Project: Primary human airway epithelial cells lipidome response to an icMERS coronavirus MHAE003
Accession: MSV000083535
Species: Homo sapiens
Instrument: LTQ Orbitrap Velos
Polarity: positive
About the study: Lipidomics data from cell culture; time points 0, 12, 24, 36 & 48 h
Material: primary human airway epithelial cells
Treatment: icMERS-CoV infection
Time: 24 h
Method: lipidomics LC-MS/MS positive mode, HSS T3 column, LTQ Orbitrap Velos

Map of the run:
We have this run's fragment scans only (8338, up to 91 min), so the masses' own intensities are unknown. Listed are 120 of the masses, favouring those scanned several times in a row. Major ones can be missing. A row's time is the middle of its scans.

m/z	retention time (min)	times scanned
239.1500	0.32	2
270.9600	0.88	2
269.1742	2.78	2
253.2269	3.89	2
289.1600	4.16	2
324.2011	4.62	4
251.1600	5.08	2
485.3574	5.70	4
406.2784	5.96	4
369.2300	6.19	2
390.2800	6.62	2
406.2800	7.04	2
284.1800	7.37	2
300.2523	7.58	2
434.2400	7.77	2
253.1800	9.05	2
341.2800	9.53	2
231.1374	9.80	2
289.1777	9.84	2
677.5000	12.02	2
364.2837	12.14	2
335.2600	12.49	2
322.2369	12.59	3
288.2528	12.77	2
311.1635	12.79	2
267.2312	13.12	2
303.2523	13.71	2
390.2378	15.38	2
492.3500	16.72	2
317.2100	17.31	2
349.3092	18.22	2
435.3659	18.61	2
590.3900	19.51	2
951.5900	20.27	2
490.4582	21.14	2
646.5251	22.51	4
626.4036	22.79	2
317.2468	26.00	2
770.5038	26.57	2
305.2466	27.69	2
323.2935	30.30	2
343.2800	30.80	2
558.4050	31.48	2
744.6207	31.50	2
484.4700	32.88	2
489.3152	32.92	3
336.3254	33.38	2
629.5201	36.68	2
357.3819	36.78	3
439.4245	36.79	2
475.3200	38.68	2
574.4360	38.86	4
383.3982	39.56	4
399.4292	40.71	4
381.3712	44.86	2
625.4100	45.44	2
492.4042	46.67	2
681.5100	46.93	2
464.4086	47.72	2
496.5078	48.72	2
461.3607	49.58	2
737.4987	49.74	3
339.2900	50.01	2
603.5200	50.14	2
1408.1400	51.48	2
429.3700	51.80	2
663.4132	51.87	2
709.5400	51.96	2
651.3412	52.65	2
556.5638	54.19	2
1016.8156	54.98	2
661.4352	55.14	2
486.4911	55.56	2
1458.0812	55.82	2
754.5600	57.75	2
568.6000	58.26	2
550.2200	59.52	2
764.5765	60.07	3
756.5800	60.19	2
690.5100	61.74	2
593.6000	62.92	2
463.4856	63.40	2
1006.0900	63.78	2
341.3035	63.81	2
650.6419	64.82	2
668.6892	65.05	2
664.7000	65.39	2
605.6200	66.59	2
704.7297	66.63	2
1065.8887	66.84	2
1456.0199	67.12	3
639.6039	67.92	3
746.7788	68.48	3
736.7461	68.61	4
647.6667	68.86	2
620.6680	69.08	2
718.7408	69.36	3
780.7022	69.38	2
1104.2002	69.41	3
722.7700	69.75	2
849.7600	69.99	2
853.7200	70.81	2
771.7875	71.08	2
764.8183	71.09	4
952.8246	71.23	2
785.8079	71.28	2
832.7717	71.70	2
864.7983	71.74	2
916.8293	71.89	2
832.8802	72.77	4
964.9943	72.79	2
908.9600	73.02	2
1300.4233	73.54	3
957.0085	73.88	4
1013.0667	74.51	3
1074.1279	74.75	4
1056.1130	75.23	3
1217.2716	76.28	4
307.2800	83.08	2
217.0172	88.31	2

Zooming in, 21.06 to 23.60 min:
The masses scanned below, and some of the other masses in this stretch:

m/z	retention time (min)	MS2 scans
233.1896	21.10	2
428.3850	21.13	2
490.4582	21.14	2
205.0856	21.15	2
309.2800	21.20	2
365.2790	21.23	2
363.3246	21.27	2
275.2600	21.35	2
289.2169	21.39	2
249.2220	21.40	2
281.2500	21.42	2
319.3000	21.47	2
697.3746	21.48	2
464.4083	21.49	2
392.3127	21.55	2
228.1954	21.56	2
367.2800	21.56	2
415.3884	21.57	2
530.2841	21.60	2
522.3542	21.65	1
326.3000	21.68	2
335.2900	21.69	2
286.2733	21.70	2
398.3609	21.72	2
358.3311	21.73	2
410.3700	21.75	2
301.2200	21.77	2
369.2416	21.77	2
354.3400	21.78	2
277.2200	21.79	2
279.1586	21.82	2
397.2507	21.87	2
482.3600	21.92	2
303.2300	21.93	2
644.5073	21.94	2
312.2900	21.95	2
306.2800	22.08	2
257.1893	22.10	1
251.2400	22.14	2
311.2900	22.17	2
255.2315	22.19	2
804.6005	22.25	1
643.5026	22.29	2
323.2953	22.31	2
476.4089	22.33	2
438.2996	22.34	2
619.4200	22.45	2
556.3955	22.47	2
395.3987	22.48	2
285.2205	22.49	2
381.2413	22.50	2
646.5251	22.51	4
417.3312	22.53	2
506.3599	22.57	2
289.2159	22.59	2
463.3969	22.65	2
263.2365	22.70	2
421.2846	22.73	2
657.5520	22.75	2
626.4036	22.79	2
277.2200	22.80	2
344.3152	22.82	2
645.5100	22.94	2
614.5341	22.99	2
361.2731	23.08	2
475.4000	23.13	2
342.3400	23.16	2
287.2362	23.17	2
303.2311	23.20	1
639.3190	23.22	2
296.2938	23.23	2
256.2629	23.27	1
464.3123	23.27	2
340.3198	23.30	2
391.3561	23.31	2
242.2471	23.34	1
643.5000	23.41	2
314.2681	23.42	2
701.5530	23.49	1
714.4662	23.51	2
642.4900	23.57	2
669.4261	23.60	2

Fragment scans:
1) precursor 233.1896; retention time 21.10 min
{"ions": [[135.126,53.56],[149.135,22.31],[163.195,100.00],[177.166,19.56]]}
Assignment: Ion formula C16H25O+; adduct and structure open. A better scan would help confirm this. Much of the strong signal is not assigned to this ion.

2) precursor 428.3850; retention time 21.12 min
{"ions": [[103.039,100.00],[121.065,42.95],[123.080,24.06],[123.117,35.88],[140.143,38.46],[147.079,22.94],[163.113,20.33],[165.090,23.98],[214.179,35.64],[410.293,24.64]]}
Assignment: Low-mass fragments fit 140.143 C9H18N+, 123.117 C9H15+, 121.065 C8H9O+, 103.039 C4H7O3+.

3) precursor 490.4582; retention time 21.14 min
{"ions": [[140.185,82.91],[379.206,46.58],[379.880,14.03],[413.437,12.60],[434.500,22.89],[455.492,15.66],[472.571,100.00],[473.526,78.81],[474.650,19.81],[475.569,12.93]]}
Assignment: Ion formula C28H56N7+; adduct and structure open. A better scan would help confirm this. Much of the strong signal is not assigned to this ion.

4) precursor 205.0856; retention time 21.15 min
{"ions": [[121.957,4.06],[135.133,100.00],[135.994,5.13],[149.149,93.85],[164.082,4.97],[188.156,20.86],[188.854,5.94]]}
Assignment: Best ion formula, uncertain: C12H13O3+. A better scan would help confirm this. Much of the strong signal is not assigned to this ion.

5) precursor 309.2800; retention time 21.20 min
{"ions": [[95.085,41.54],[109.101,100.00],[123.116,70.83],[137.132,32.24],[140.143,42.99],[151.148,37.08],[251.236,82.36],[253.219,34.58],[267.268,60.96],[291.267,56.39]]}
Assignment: Losses from the precursor: C4H8 to 253.219. Low-mass fragments fit 151.148 C11H19+, 137.132 C10H17+, 123.116 C9H15+, 109.101 C8H13+, 95.085 C7H11+.

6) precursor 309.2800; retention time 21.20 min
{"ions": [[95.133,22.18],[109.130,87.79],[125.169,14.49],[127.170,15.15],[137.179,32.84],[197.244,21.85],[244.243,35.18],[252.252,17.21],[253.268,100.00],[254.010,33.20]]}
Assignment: Best ion formula, uncertain: C20H37O2+. A better scan would help confirm this. Much of the strong signal is not assigned to this ion.

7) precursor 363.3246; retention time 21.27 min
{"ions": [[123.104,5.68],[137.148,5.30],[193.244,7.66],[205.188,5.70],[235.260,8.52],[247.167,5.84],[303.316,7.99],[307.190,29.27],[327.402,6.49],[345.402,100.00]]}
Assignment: Best ion formula, uncertain: C24H43O2+. A better scan would help confirm this. Much of the strong signal is not assigned to this ion.

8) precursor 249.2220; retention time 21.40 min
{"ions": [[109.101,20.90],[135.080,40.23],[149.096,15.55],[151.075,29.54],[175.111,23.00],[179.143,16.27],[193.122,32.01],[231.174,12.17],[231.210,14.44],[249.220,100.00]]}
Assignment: Low-mass fragments fit 109.101 C8H13+.

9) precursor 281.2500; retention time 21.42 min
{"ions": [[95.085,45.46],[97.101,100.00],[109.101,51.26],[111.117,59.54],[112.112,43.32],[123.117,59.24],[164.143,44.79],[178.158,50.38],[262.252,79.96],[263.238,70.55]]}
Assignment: Unknown.

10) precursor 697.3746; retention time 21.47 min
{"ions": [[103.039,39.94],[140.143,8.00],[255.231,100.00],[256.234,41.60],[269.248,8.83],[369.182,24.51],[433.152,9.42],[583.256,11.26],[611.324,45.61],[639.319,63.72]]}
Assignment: Low-mass fragments fit 140.143 C9H18N+, 103.039 C4H7O3+.

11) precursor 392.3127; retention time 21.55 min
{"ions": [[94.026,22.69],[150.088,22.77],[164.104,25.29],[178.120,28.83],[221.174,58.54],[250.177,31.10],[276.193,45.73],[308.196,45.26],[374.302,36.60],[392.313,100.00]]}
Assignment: Losses from the precursor: H2O to 374.302.

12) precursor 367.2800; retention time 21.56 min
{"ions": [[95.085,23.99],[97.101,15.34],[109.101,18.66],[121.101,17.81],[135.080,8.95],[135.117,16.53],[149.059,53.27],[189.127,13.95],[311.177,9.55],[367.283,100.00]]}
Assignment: Best ion formula, uncertain: C22H39O4+.
Peaks:
  95.085 = C7H11+
  97.101 = C7H13+
  109.101 = C8H13+
  121.101 = C9H13+
  135.080 = C9H11O+
  135.117 = C10H15+
  149.059 = C9H9O2+
  189.127 = C13H17O+
  367.283 = C22H39O4+ (precursor)

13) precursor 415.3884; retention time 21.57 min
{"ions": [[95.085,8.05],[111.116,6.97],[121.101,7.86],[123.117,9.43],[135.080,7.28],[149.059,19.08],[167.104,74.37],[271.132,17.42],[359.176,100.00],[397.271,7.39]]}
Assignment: Low-mass fragments fit 123.117 C9H15+, 121.101 C9H13+, 111.116 C8H15+, 95.085 C7H11+.

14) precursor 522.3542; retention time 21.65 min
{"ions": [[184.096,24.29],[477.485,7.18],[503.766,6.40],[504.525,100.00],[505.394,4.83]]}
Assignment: Best ion formula, uncertain: C26H53NO7P+. Much of the strong signal is not assigned to this ion.

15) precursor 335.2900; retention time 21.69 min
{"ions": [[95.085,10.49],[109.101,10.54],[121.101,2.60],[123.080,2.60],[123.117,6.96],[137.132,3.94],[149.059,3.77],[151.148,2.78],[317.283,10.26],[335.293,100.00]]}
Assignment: Best ion formula, uncertain: C22H39O2+.
Peaks:
  95.085 = C7H11+
  109.101 = C8H13+
  121.101 = C9H13+
  123.080 = C8H11O+
  123.117 = C9H15+
  137.132 = C10H17+
  151.148 = C11H19+
  317.283 = C22H37O+ (H2O lost)
  335.293 = C22H39O2+ (precursor)

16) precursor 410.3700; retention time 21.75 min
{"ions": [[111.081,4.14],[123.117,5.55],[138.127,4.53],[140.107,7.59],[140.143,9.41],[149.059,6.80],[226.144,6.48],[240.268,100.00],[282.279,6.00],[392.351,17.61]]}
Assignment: Low-mass fragments fit 140.143 C9H18N+, 123.117 C9H15+.

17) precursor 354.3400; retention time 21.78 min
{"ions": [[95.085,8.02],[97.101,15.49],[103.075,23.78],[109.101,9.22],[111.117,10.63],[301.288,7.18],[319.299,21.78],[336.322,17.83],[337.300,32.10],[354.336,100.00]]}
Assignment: Low-mass fragments fit 111.117 C8H15+, 109.101 C8H13+, 97.101 C7H13+, 95.085 C7H11+.

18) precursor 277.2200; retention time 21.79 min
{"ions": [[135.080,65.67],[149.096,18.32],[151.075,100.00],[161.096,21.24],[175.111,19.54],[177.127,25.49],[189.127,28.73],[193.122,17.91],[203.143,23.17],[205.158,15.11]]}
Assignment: Unassigned.

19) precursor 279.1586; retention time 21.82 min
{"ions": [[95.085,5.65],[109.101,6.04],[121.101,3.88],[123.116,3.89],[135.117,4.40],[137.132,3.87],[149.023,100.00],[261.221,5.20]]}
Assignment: C16H23O4+; most likely C16H22O4 as [M+H]+. No structure assigned.
Peaks:
  95.085 = C7H11+
  109.101 = C8H13+
  135.117 = C10H15+
  149.023 = C8H5O3+

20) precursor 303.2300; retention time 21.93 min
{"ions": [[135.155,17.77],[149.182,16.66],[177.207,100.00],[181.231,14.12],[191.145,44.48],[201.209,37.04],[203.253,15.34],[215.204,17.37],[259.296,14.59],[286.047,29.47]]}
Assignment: Best ion formula, uncertain: C20H31O2+. A better scan would help confirm this. Much of the strong signal is not assigned to this ion.

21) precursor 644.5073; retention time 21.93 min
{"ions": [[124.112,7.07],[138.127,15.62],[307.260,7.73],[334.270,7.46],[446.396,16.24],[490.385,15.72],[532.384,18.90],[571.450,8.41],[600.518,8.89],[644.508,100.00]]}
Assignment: Losses from the precursor: CO2 to 600.518. Low-mass fragments fit 138.127 C9H16N+, 124.112 C8H14N+.

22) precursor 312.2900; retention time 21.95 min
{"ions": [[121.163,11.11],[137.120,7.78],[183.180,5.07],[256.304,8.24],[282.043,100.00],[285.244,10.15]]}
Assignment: Ion formula C19H38NO2+; adduct and structure open. A better scan would help confirm this. Much of the strong signal is not assigned to this ion.

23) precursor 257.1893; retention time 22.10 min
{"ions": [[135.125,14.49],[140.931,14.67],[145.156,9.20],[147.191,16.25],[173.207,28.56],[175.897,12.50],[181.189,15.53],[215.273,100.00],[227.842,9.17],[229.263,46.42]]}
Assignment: Best ion formula, uncertain: C18H25O+. Another ion of the same compound would help confirm this. Much of the strong signal is not assigned to this ion.

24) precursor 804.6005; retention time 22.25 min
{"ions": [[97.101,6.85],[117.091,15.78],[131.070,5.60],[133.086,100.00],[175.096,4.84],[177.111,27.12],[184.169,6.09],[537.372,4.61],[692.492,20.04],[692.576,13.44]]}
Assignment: C40H86NO14+; most likely C40H82O14 as [M+NH4]+. No structure assigned.
Peaks:
  97.101 = C7H13+
  117.091 = C6H13O2+
  131.070 = C6H11O3+
  133.086 = C6H13O3+
  175.096 = C8H15O4+
  177.111 = C8H17O4+
  184.169 = C11H22NO+
Possible structures for C40H82O14 [M+NH4]+ (probability):
  CCCCCCCCCCCCCCOCCOCCOCCOCCOCCOCCOCCOCCOCCOCCOCCOCCOCCO: 0.51
  other: 0.49

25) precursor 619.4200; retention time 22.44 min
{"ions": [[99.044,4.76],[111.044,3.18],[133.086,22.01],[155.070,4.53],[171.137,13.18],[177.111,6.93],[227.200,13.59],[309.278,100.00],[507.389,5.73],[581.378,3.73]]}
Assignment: Candidate ion formulas, none certain: C36H59O8+, score 0.23.

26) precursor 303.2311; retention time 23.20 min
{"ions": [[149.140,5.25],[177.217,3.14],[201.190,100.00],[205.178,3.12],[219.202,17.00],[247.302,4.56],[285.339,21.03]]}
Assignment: Best ion formula, uncertain: C20H31O2+. A better scan would help confirm this. Much of the strong signal is not assigned to this ion.

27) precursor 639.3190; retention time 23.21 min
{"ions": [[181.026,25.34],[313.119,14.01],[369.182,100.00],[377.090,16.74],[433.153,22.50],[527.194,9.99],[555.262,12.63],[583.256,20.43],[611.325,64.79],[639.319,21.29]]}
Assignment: Losses from the precursor: CO to 611.325, C4H8 to 583.256.

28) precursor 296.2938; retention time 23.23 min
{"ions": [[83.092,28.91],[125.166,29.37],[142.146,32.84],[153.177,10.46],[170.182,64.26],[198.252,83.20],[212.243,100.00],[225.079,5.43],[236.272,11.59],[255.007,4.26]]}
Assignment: Ion formula C19H38NO+; adduct and structure open. A better scan would help confirm this. Much of the strong signal is not assigned to this ion.

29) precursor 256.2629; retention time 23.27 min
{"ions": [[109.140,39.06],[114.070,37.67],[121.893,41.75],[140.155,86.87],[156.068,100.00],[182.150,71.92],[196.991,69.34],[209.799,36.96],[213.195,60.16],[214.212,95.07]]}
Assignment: Ion formula C16H34NO+; adduct and structure open. A better scan would help confirm this. Much of the strong signal is not assigned to this ion.

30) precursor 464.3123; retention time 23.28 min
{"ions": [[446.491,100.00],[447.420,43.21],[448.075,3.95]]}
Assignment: Ion formula C23H47NO6P+; adduct and structure open. A better scan would help confirm this. Much of the strong signal is not assigned to this ion.

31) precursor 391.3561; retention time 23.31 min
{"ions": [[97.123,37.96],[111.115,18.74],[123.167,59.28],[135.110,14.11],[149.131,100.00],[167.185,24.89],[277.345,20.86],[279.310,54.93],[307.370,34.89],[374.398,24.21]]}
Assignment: Best ion formula, uncertain: C26H47O2+. Much of the strong signal is not assigned to this ion.

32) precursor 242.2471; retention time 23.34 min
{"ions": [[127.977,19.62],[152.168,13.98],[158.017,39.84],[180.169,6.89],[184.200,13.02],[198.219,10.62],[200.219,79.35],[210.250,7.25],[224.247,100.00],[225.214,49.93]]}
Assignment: Best ion formula, uncertain: C15H32NO+. A better scan would help confirm this. Much of the strong signal is not assigned to this ion.

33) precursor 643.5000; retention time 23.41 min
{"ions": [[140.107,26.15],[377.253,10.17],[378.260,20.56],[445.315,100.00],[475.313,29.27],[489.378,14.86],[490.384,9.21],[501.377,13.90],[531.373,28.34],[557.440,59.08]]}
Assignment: Reads as inorganic or metal-containing ion. A better scan would help confirm this.

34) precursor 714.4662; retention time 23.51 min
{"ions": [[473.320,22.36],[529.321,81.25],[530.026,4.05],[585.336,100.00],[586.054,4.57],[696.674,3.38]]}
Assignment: Likely Antioxidant 697, CC(C)(C)c1cc(CCC(=O)OCCNC(=O)C(=O)NCCOC(=O)CCc2cc(C(C)(C)C)c(O)c(C(C)(C)C)c2)cc(C(C)(C)C)c1O (C40H60N2O8, [M+NH4]+). A better scan would help confirm this.
Peaks:
  473.320 = C24H45N2O7+
  585.336 = C32H47N3O7+•
Possible structures for C40H60N2O8 [M+NH4]+ (probability):
  Antioxidant 697, CC(C)(C)c1cc(CCC(=O)OCCNC(=O)C(=O)NCCOC(=O)CCc2cc(C(C)(C)C)c(O)c(C(C)(C)C)c2)cc(C(C)(C)C)c1O: 0.80
  other: 0.20

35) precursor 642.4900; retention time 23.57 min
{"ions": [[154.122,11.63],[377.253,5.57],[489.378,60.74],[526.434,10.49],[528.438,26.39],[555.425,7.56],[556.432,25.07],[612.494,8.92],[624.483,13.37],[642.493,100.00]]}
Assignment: Losses from the precursor: H2O to 624.483. Candidate ion formulas, none certain: C36H68NO8+, score 0.83. Top candidate: [M+H]+ of C36H67NO8. Assuming C36H68NO8+: fragments: 624.483 C36H66NO7+, 555.425 C32H59O7+, 528.438 C34H58NO3+, 489.378 C27H53O7+, 377.253 C19H37O7+, 154.122 C9H16NO+.

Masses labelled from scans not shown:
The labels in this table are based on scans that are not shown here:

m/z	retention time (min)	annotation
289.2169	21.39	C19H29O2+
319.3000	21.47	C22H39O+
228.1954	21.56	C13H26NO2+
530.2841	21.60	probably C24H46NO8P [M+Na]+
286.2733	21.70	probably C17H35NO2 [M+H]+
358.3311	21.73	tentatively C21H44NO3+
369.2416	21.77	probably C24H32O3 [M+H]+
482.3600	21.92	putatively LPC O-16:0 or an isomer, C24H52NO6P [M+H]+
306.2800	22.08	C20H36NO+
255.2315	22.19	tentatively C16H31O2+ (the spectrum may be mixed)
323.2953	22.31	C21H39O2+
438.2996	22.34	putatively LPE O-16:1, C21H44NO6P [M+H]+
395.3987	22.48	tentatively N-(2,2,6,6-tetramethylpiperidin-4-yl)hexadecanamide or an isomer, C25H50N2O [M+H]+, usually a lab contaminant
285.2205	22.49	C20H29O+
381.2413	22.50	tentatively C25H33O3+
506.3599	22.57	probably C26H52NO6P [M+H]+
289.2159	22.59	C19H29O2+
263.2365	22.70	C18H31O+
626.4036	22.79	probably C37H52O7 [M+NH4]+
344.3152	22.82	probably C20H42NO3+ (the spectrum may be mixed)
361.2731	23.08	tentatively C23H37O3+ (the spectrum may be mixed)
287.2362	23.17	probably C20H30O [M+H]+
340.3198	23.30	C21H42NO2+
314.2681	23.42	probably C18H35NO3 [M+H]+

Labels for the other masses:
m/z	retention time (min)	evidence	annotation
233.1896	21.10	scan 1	probably C16H25O+ (the spectrum may be mixed)
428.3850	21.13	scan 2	unknown
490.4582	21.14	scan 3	probably C28H56N7+ (the spectrum may be mixed)
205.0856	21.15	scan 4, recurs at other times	tentatively C12H13O3+ (the spectrum may be mixed) (perhaps background, or a peak's tail)
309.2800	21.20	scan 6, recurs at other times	tentatively C20H37O2+ (the spectrum may be mixed) (perhaps background, or a peak's tail)
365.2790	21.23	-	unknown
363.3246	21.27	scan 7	tentatively C24H43O2+ (the spectrum may be mixed)
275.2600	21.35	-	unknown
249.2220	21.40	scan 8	unknown
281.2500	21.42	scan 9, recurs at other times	unknown (perhaps background, or a peak's tail)
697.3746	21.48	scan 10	unknown
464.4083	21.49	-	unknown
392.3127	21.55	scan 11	unknown
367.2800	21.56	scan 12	tentatively C22H39O4+
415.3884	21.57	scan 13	unknown
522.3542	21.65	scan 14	tentatively C26H53NO7P+ (the spectrum may be mixed)
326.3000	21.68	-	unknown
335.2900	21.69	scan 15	tentatively C22H39O2+
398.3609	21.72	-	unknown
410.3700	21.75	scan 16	unknown
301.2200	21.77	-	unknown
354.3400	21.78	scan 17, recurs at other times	unknown (perhaps background, or a peak's tail)
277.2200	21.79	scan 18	unknown
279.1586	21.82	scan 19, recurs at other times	probably C16H22O4 [M+H]+ (perhaps background, or a peak's tail)
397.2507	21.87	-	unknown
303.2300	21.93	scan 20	tentatively C20H31O2+ (the spectrum may be mixed)
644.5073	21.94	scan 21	unknown
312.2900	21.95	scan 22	probably C19H38NO2+ (the spectrum may be mixed)
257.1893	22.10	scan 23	tentatively C18H25O+ (the spectrum may be mixed)
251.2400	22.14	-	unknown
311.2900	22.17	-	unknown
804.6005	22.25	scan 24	probably C40H82O14 [M+NH4]+
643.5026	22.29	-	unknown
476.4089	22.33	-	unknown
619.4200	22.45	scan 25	unknown
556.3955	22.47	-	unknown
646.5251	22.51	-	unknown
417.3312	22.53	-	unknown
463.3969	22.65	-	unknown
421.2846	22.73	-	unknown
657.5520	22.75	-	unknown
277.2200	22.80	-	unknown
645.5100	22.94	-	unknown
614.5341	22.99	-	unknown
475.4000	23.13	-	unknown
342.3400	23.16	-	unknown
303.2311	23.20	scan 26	tentatively C20H31O2+ (the spectrum may be mixed)
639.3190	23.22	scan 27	unknown
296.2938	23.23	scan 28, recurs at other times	probably C19H38NO+ (the spectrum may be mixed) (perhaps background, or a peak's tail)
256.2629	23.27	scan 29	probably C16H34NO+ (the spectrum may be mixed)
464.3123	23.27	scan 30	probably C23H47NO6P+ (the spectrum may be mixed)
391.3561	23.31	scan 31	tentatively C26H47O2+ (the spectrum may be mixed)
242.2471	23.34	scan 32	tentatively C15H32NO+ (the spectrum may be mixed)
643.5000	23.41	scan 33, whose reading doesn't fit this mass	unknown
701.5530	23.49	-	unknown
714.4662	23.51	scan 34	likely Antioxidant 697, C40H60N2O8 [M+NH4]+, usually a lab contaminant
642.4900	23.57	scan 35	unknown
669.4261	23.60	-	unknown